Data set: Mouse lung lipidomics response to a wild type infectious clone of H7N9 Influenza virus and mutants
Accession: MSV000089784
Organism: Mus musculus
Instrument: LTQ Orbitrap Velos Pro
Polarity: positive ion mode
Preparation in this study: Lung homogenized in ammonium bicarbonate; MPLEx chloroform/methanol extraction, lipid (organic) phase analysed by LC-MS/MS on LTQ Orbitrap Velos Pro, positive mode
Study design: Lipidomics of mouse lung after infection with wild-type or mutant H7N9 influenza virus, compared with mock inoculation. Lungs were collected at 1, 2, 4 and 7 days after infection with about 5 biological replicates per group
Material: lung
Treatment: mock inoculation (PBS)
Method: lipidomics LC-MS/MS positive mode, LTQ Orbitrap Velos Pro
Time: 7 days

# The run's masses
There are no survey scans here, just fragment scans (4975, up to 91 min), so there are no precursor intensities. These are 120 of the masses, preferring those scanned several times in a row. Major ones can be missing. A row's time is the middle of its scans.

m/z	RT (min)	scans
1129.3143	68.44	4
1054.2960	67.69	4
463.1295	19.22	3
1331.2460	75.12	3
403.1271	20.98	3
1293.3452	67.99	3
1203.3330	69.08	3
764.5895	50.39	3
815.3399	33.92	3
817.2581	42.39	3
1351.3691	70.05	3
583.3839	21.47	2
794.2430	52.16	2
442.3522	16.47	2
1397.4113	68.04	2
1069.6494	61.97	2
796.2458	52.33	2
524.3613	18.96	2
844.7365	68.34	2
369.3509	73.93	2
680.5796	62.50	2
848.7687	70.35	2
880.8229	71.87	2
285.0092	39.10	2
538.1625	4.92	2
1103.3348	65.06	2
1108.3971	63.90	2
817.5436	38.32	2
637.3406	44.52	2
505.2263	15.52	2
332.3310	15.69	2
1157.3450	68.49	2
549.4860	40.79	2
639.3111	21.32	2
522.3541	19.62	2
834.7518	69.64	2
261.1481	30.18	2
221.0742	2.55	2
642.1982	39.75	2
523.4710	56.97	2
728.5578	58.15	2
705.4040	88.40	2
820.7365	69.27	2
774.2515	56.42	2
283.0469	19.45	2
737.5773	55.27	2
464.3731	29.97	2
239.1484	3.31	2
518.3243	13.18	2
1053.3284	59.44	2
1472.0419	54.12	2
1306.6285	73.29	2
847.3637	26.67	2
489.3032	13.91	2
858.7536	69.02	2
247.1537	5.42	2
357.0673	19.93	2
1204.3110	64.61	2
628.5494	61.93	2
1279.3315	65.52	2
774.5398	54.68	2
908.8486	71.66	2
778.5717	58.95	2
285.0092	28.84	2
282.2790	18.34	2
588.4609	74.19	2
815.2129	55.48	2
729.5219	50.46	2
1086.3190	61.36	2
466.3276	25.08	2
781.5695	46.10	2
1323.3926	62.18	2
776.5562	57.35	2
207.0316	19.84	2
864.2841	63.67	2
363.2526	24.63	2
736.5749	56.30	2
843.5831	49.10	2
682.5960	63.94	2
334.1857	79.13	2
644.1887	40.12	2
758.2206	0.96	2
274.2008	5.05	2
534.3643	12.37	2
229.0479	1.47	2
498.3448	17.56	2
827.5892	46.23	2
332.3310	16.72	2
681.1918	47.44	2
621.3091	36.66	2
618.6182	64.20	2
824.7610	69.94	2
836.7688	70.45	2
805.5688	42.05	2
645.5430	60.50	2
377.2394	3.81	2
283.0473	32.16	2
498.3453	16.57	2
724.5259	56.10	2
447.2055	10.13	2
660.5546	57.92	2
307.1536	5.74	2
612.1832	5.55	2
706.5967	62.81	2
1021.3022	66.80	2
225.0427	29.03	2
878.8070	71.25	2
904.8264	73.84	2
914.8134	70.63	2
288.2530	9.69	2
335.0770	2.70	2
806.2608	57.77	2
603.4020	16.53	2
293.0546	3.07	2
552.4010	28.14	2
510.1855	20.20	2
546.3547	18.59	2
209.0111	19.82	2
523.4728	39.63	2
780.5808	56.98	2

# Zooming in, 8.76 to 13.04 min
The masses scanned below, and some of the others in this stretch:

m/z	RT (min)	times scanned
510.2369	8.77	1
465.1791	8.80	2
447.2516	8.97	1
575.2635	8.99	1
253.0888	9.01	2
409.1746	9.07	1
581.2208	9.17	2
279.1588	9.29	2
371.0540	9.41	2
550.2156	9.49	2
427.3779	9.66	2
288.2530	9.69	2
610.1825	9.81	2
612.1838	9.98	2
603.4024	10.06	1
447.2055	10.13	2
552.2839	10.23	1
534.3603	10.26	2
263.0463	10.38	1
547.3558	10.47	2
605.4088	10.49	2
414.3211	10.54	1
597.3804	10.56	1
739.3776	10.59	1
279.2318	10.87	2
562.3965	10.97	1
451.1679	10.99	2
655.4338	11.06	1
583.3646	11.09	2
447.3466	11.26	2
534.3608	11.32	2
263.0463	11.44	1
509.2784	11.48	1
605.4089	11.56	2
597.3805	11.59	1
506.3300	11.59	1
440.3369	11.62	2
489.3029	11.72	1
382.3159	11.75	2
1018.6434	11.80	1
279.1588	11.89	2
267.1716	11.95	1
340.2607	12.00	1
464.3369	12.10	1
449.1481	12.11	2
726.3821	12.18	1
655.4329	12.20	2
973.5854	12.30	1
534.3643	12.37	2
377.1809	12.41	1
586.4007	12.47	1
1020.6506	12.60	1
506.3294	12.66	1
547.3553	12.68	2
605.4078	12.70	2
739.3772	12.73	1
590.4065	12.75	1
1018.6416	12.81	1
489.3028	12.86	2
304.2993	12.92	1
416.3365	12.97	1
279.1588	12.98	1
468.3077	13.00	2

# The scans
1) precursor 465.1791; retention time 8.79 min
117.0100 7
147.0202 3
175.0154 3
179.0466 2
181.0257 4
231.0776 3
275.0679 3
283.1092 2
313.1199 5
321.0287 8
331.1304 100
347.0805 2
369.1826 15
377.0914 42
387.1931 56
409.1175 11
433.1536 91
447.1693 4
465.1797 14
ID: Mass differences fit CH4O to 433.1536, C4H8 to 409.1175. Formula candidates: C20H35O8P2+, score 0.63. Top candidate: [M+H]+ of C20H34O8P2. Under C20H35O8P2+: peaks explained: 447.1693 C20H33O7P2+, 433.1536 C19H31O7P2+, 409.1175 C16H27O8P2+, 377.0914 C15H23O7P2+, 369.1826 C19H30O5P+, 321.0287 C11H15O7P2+, 313.1199 C15H22O5P+, 181.0257 C5H10O5P+. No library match.

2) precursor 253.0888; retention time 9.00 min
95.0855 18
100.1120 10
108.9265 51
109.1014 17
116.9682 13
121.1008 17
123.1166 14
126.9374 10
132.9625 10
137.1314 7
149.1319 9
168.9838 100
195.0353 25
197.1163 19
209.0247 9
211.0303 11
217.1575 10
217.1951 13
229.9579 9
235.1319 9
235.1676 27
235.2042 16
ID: Low-mass fragments fit 149.1319 C11H17+, 123.1166 C9H15+, 121.1008 C9H13+, 109.1014 C8H13+, 95.0855 C7H11+. No confident formula. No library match.

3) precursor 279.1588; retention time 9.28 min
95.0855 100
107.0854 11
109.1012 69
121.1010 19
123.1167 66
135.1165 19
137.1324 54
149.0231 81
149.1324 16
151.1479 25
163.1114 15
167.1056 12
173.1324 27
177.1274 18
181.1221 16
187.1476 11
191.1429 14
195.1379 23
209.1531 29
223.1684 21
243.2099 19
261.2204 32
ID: Likely formula C16H22O4 ([M+H]+, ion C16H23O4+). Likely class: Benzene and substituted derivatives.
Fragment ions: 223.1684: C14H23O2+ loss of C2O2; 209.1531: C13H21O2+ loss of C3H2O2; 195.1379: C12H19O2+ loss of C4H4O2; 191.1429: C13H19O+ loss of C3H4O3; 187.1476: C14H19+ loss of C2H4O4; 181.1221: C11H17O2+ loss of C5H6O2; 177.1274: C12H17O+ loss of C4H6O3; 173.1324: C13H17+ loss of C3H6O4; 163.1114: C11H15O+ loss of C5H8O3; 151.1479: C11H19+ loss of C5H4O4; 149.1324: C11H17+ loss of C5H6O4; 149.0231: C8H5O3+ loss of C8H18O; 137.1324: C10H17+ loss of C6H6O4; 135.1165: C10H15+ loss of C6H8O4; 123.1167: C9H15+ loss of C7H8O4; 121.1010: C9H13+ loss of C7H10O4; 109.1012: C8H13+ loss of C8H10O4; 107.0854: C8H11+ loss of C8H12O4; 95.0855: C7H11+ loss of C9H12O4

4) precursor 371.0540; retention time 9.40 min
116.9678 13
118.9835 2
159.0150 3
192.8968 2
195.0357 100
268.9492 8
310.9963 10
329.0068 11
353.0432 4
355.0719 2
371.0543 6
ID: Reads as metal adduct ion. A better scan would help confirm this.

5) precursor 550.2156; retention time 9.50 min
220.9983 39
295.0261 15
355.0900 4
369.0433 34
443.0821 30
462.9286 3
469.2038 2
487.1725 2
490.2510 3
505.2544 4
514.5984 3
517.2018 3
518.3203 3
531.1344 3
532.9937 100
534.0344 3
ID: Reads as siloxane background ion. A better scan would help confirm this.

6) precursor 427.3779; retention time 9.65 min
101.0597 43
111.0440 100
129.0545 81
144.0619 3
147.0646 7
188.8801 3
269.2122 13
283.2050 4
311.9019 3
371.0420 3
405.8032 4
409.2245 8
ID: Likely formula C26H50O4 ([M+H]+, ion C26H51O4+). Likely class: Fatty Acyls.
Fragment ions: 269.2122: C16H29O3+ loss of C10H22O; 147.0646: C6H11O4+; 129.0545: C6H9O3+; 111.0440: C6H7O2+; 101.0597: C5H9O2+
Candidates for C26H50O4 [M+H]+, with the chance of each: bis(8-methylnonyl) hexanedioate, CC(C)CCCCCCCOC(=O)CCCCC(=O)OCCCCCCCC(C)C (21%); didecyl hexanedioate, CCCCCCCCCCOC(=O)CCCCC(=O)OCCCCCCCCCC (8%); bis(5-methyl-2-propan-2-ylhexyl) hexanedioate, CC(C)CCC(COC(=O)CCCCC(=O)OCC(CCC(C)C)C(C)C)C(C)C (3%); not listed (68%)

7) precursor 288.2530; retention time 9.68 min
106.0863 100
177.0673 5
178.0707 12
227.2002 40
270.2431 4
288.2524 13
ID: Likely Lauryl diethanolamide, CCCCCCCCCCCC(=O)N(CCO)CCO or a close isomer (C16H33NO3, [M+H]+). Likely class: Fatty Acyls.
Fragment ions: 288.2524: C16H34NO3+ (precursor); 270.2431: C16H32NO2+ loss of H2O; 227.2002: C14H27O2+ loss of C2H7NO; 106.0863: C4H12NO2+ loss of C12H22O
Candidates for C16H33NO3 [M+H]+, with the chance of each: Lauryl diethanolamide, CCCCCCCCCCCC(=O)N(CCO)CCO (43%); not listed (57%)

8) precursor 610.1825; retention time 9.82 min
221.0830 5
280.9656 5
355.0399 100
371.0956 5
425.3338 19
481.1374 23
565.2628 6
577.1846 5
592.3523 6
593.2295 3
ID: Reads as siloxane background ion. A better scan would help confirm this.

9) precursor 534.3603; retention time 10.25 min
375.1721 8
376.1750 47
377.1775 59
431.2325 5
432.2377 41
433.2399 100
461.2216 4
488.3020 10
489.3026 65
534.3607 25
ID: Mass differences fit C2H7N to 489.3026. Formula candidates: C31H52NO4S+, score 0.19. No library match.

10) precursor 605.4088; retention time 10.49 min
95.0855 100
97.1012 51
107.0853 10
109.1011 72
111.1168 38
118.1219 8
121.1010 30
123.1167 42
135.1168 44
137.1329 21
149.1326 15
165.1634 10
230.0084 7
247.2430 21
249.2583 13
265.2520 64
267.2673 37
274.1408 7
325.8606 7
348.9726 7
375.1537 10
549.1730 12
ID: Low-mass fragments fit 165.1634 C12H21+, 149.1326 C11H17+, 137.1329 C10H17+, 135.1168 C10H15+, 123.1167 C9H15+, 121.1010 C9H13+, 118.1219 C6H16NO+, 111.1168 C8H15+, 109.1011 C8H13+, 107.0853 C8H11+, 97.1012 C7H13+, 95.0855 C7H11+. Formula candidates: C41H53N2O2+, score 0.17. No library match.

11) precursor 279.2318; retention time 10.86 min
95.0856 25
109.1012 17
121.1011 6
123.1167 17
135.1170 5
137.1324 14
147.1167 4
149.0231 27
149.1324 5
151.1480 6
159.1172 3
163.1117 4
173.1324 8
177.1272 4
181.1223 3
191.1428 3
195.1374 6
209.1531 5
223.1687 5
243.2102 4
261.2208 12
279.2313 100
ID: The ion is C18H31O2+.
Fragment ions: 279.2313: C18H31O2+ (precursor); 261.2208: C18H29O+ loss of H2O; 243.2102: C18H27+ loss of 2 H2O; 223.1687: C14H23O2+ loss of C4H8; 209.1531: C13H21O2+ loss of C5H10; 195.1374: C12H19O2+ loss of C6H12; 191.1428: C13H19O+ loss of C5H12O; 181.1223: C11H17O2+ loss of C7H14; 177.1272: C12H17O+ loss of C6H14O; 163.1117: C11H15O+ loss of C7H16O; 151.1480: C11H19+ loss of C7H12O2; 149.1324: C11H17+ loss of C7H14O2; 147.1167: C11H15+ loss of C7H16O2; 137.1324: C10H17+ loss of C8H14O2; 135.1170: C10H15+ loss of C8H16O2; 123.1167: C9H15+ loss of C9H16O2; 121.1011: C9H13+ loss of C9H18O2; 109.1012: C8H13+ loss of C10H18O2; 95.0856: C7H11+ loss of C11H20O2

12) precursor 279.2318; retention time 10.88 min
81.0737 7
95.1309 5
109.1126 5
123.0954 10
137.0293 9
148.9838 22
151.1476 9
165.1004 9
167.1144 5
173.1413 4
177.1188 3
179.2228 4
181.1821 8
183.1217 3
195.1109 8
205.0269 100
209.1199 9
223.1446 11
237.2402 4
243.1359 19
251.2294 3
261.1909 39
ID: The ion is C18H31O2+. A better scan would help confirm this. Much of the strong signal is not assigned to this ion.

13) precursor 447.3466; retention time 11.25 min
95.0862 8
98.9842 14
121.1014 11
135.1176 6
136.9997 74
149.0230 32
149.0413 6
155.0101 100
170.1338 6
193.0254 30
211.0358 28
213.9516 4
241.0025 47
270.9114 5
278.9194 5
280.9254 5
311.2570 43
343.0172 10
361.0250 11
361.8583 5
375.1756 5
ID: Low-mass fragments fit 121.1014 C9H13+, 95.0862 C7H11+. No confident formula. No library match.

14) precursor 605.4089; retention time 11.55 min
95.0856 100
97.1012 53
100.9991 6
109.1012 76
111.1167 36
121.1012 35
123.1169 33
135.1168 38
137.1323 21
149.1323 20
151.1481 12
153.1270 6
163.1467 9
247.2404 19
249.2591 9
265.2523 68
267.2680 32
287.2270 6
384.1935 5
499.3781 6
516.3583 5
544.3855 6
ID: Low-mass fragments fit 151.1481 C11H19+, 149.1323 C11H17+, 137.1323 C10H17+, 135.1168 C10H15+, 123.1169 C9H15+, 121.1012 C9H13+, 111.1167 C8H15+, 109.1012 C8H13+, 97.1012 C7H13+, 95.0856 C7H11+. No confident formula. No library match.

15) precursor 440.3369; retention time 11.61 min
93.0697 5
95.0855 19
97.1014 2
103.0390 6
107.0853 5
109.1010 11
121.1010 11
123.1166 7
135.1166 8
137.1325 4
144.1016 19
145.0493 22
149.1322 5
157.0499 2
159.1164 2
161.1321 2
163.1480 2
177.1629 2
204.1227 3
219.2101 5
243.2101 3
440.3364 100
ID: Likely formula C25H45NO5 ([M+H]+, ion C25H46NO5+).
Fragment ions: 440.3364: C25H46NO5+ (precursor); 219.2101: C16H27+; 204.1227: C9H18NO4+; 177.1629: C13H21+; 163.1480: C12H19+; 161.1321: C12H17+; 159.1164: C12H15+; 157.0499: C7H9O4+; 149.1322: C11H17+; 145.0493: C6H9O4+; 144.1016: C7H14NO2+; 137.1325: C10H17+; 135.1166: C10H15+; 123.1166: C9H15+; 121.1010: C9H13+; 109.1010: C8H13+; 107.0853: C8H11+; 103.0390: C4H7O3+; 97.1014: C7H13+; 95.0855: C7H11+; 93.0697: C7H9+
Candidates for C25H45NO5 [M+H]+, with the chance of each: CCCCCC=CCC=CCCCCCC(O)CC(=O)OC(CCC(=O)[O-])[N+](C)(C)C (in silico) (17%); not listed (83%)

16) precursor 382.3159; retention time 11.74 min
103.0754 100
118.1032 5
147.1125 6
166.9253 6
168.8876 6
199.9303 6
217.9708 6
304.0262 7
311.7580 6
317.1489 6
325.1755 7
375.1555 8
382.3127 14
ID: Low-mass fragments fit 147.1125 C6H15N2O2+, 103.0754 C5H11O2+. No confident formula. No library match.

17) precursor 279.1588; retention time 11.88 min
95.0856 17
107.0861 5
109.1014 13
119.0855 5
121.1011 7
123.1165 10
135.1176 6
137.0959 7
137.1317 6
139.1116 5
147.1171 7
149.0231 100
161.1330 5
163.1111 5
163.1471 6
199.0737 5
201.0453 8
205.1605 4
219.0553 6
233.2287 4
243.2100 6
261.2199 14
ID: Likely formula C16H22O4 ([M+H]+, ion C16H23O4+). Likely class: Benzene and substituted derivatives.
Fragment ions: 163.1471: C12H19+ loss of C4H4O4; 163.1111: C11H15O+ loss of C5H8O3; 161.1330: C12H17+ loss of C4H6O4; 149.0231: C8H5O3+ loss of C8H18O; 147.1171: C11H15+ loss of C5H8O4; 139.1116: C9H15O+ loss of C7H8O3; 137.1317: C10H17+ loss of C6H6O4; 137.0959: C9H13O+ loss of C7H10O3; 135.1176: C10H15+ loss of C6H8O4; 123.1165: C9H15+ loss of C7H8O4; 121.1011: C9H13+ loss of C7H10O4; 119.0855: C9H11+ loss of C7H12O4; 109.1014: C8H13+ loss of C8H10O4; 107.0861: C8H11+ loss of C8H12O4; 95.0856: C7H11+ loss of C9H12O4
Candidates for C16H22O4 [M+H]+, with the chance of each: Dibutyl phthalate, CCCCOC(=O)c1ccccc1C(=O)OCCCC (20%); Diisobutyl phthalate, CC(C)COC(=O)c1ccccc1C(=O)OCC(C)C (11%); MEHP, CCCCC(CC)COC(=O)c1ccccc1C(=O)O (6%); Octyl hydrogen phthalate, CCCCCCCCOC(=O)c1ccccc1C(=O)O (4%); not listed (59%)

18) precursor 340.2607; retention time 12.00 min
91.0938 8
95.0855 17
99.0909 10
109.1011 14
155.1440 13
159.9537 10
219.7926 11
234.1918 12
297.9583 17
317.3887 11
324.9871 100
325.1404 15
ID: Low-mass fragments fit 109.1011 C8H13+, 95.0855 C7H11+. No confident formula. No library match.

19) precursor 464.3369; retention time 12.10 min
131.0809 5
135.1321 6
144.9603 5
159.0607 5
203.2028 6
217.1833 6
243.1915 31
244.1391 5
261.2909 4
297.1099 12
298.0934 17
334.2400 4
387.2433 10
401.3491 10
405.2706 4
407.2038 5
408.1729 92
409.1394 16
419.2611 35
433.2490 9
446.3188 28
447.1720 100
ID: Best ion formula, uncertain: C27H46NO5+. Much of the strong signal is not assigned to this ion.

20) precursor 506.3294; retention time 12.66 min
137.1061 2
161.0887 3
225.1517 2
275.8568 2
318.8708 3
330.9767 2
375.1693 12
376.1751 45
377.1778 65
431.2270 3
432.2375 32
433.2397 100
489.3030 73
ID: Mass differences fit NH3 to 489.3030. Formula candidates: C29H48NO4S+, score 0.31. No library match.

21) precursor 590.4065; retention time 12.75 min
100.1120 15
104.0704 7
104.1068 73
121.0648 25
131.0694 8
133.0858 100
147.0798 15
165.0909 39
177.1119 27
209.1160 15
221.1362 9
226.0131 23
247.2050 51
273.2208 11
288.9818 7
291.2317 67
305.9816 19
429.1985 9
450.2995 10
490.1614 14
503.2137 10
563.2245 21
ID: Low-mass fragments fit 133.0858 C6H13O3+, 121.0648 C8H9O+, 104.1068 C5H14NO+, 104.0704 C4H10NO2+, 100.1120 C6H14N+. Possible markers: 133.0858 (polyethylene glycol unit), 104.1068 (choline). Formula candidates: C31H60NO7S+, score 0.25. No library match.

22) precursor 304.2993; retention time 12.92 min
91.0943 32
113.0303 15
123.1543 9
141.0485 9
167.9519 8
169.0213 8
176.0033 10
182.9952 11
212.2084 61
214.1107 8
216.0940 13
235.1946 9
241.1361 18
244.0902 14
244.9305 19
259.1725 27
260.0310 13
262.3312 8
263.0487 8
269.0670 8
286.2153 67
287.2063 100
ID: Best ion formula, uncertain: C21H38N+.

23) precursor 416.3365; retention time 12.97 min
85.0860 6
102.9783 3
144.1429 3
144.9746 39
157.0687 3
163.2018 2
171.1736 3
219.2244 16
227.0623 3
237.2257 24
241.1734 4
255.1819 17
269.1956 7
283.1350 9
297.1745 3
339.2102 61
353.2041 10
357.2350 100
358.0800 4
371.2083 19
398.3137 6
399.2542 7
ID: Best ion formula, uncertain: C23H46NO5+. A better scan would help confirm this.

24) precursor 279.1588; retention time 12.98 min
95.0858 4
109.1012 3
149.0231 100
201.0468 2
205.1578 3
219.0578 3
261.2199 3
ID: Likely formula C16H22O4 ([M+H]+, ion C16H23O4+). Likely class: Benzene and substituted derivatives.
Fragment ions: 149.0231: C8H5O3+ loss of C8H18O

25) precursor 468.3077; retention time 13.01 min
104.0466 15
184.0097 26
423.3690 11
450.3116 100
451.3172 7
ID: The ion is C22H47NO7P+. A better scan would help confirm this. Much of the strong signal is not assigned to this ion.

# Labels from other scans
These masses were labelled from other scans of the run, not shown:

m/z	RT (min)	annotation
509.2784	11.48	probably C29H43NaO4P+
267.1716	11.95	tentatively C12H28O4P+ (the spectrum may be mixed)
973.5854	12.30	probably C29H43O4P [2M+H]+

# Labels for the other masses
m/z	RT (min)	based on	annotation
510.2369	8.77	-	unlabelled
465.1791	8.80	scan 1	unlabelled
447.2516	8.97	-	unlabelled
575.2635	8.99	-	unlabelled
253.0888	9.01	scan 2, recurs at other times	unlabelled (perhaps background, or a peak's tail)
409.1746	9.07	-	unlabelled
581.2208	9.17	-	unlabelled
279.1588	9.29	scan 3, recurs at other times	probably C16H22O4 [M+H]+ (perhaps background, or a peak's tail)
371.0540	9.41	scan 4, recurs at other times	probably a metal adduct ion (perhaps background, or a peak's tail)
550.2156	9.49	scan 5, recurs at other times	probably a siloxane background ion (perhaps background, or a peak's tail)
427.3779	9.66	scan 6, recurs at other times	probably C26H50O4 [M+H]+ (perhaps background, or a peak's tail)
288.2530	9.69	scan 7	likely Lauryl diethanolamide or an isomer, C16H33NO3 [M+H]+, usually a lab contaminant
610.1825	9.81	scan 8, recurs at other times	probably a siloxane background ion (perhaps background, or a peak's tail)
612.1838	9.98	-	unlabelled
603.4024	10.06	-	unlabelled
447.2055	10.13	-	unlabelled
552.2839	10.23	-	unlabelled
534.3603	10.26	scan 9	unlabelled
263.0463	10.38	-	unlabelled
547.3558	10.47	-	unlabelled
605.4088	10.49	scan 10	unlabelled
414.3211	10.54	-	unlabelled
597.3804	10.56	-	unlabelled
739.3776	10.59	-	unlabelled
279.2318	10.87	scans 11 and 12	C18H31O2+
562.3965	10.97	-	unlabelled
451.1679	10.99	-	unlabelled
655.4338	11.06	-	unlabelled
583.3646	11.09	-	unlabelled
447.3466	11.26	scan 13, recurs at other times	unlabelled (perhaps background, or a peak's tail)
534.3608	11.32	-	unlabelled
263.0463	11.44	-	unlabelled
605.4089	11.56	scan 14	unlabelled
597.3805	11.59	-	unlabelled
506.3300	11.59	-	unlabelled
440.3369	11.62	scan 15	probably C25H45NO5 [M+H]+
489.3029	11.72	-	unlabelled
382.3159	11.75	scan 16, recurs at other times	unlabelled (perhaps background, or a peak's tail)
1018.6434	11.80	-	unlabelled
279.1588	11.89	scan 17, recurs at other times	probably C16H22O4 [M+H]+ (perhaps background, or a peak's tail)
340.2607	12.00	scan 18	unlabelled
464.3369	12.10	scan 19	tentatively C27H46NO5+ (the spectrum may be mixed)
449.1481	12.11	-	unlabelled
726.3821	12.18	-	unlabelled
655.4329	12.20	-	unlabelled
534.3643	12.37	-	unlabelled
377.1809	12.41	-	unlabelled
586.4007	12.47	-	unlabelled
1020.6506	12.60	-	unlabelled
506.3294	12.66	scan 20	unlabelled
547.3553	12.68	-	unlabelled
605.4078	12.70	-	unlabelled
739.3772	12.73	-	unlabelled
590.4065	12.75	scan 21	unlabelled
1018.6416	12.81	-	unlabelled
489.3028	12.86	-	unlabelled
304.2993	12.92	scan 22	tentatively C21H38N+
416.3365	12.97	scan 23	tentatively C23H46NO5+
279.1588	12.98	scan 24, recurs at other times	probably C16H22O4 [M+H]+ (perhaps background, or a peak's tail)
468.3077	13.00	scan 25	probably C22H47NO7P+ (the spectrum may be mixed)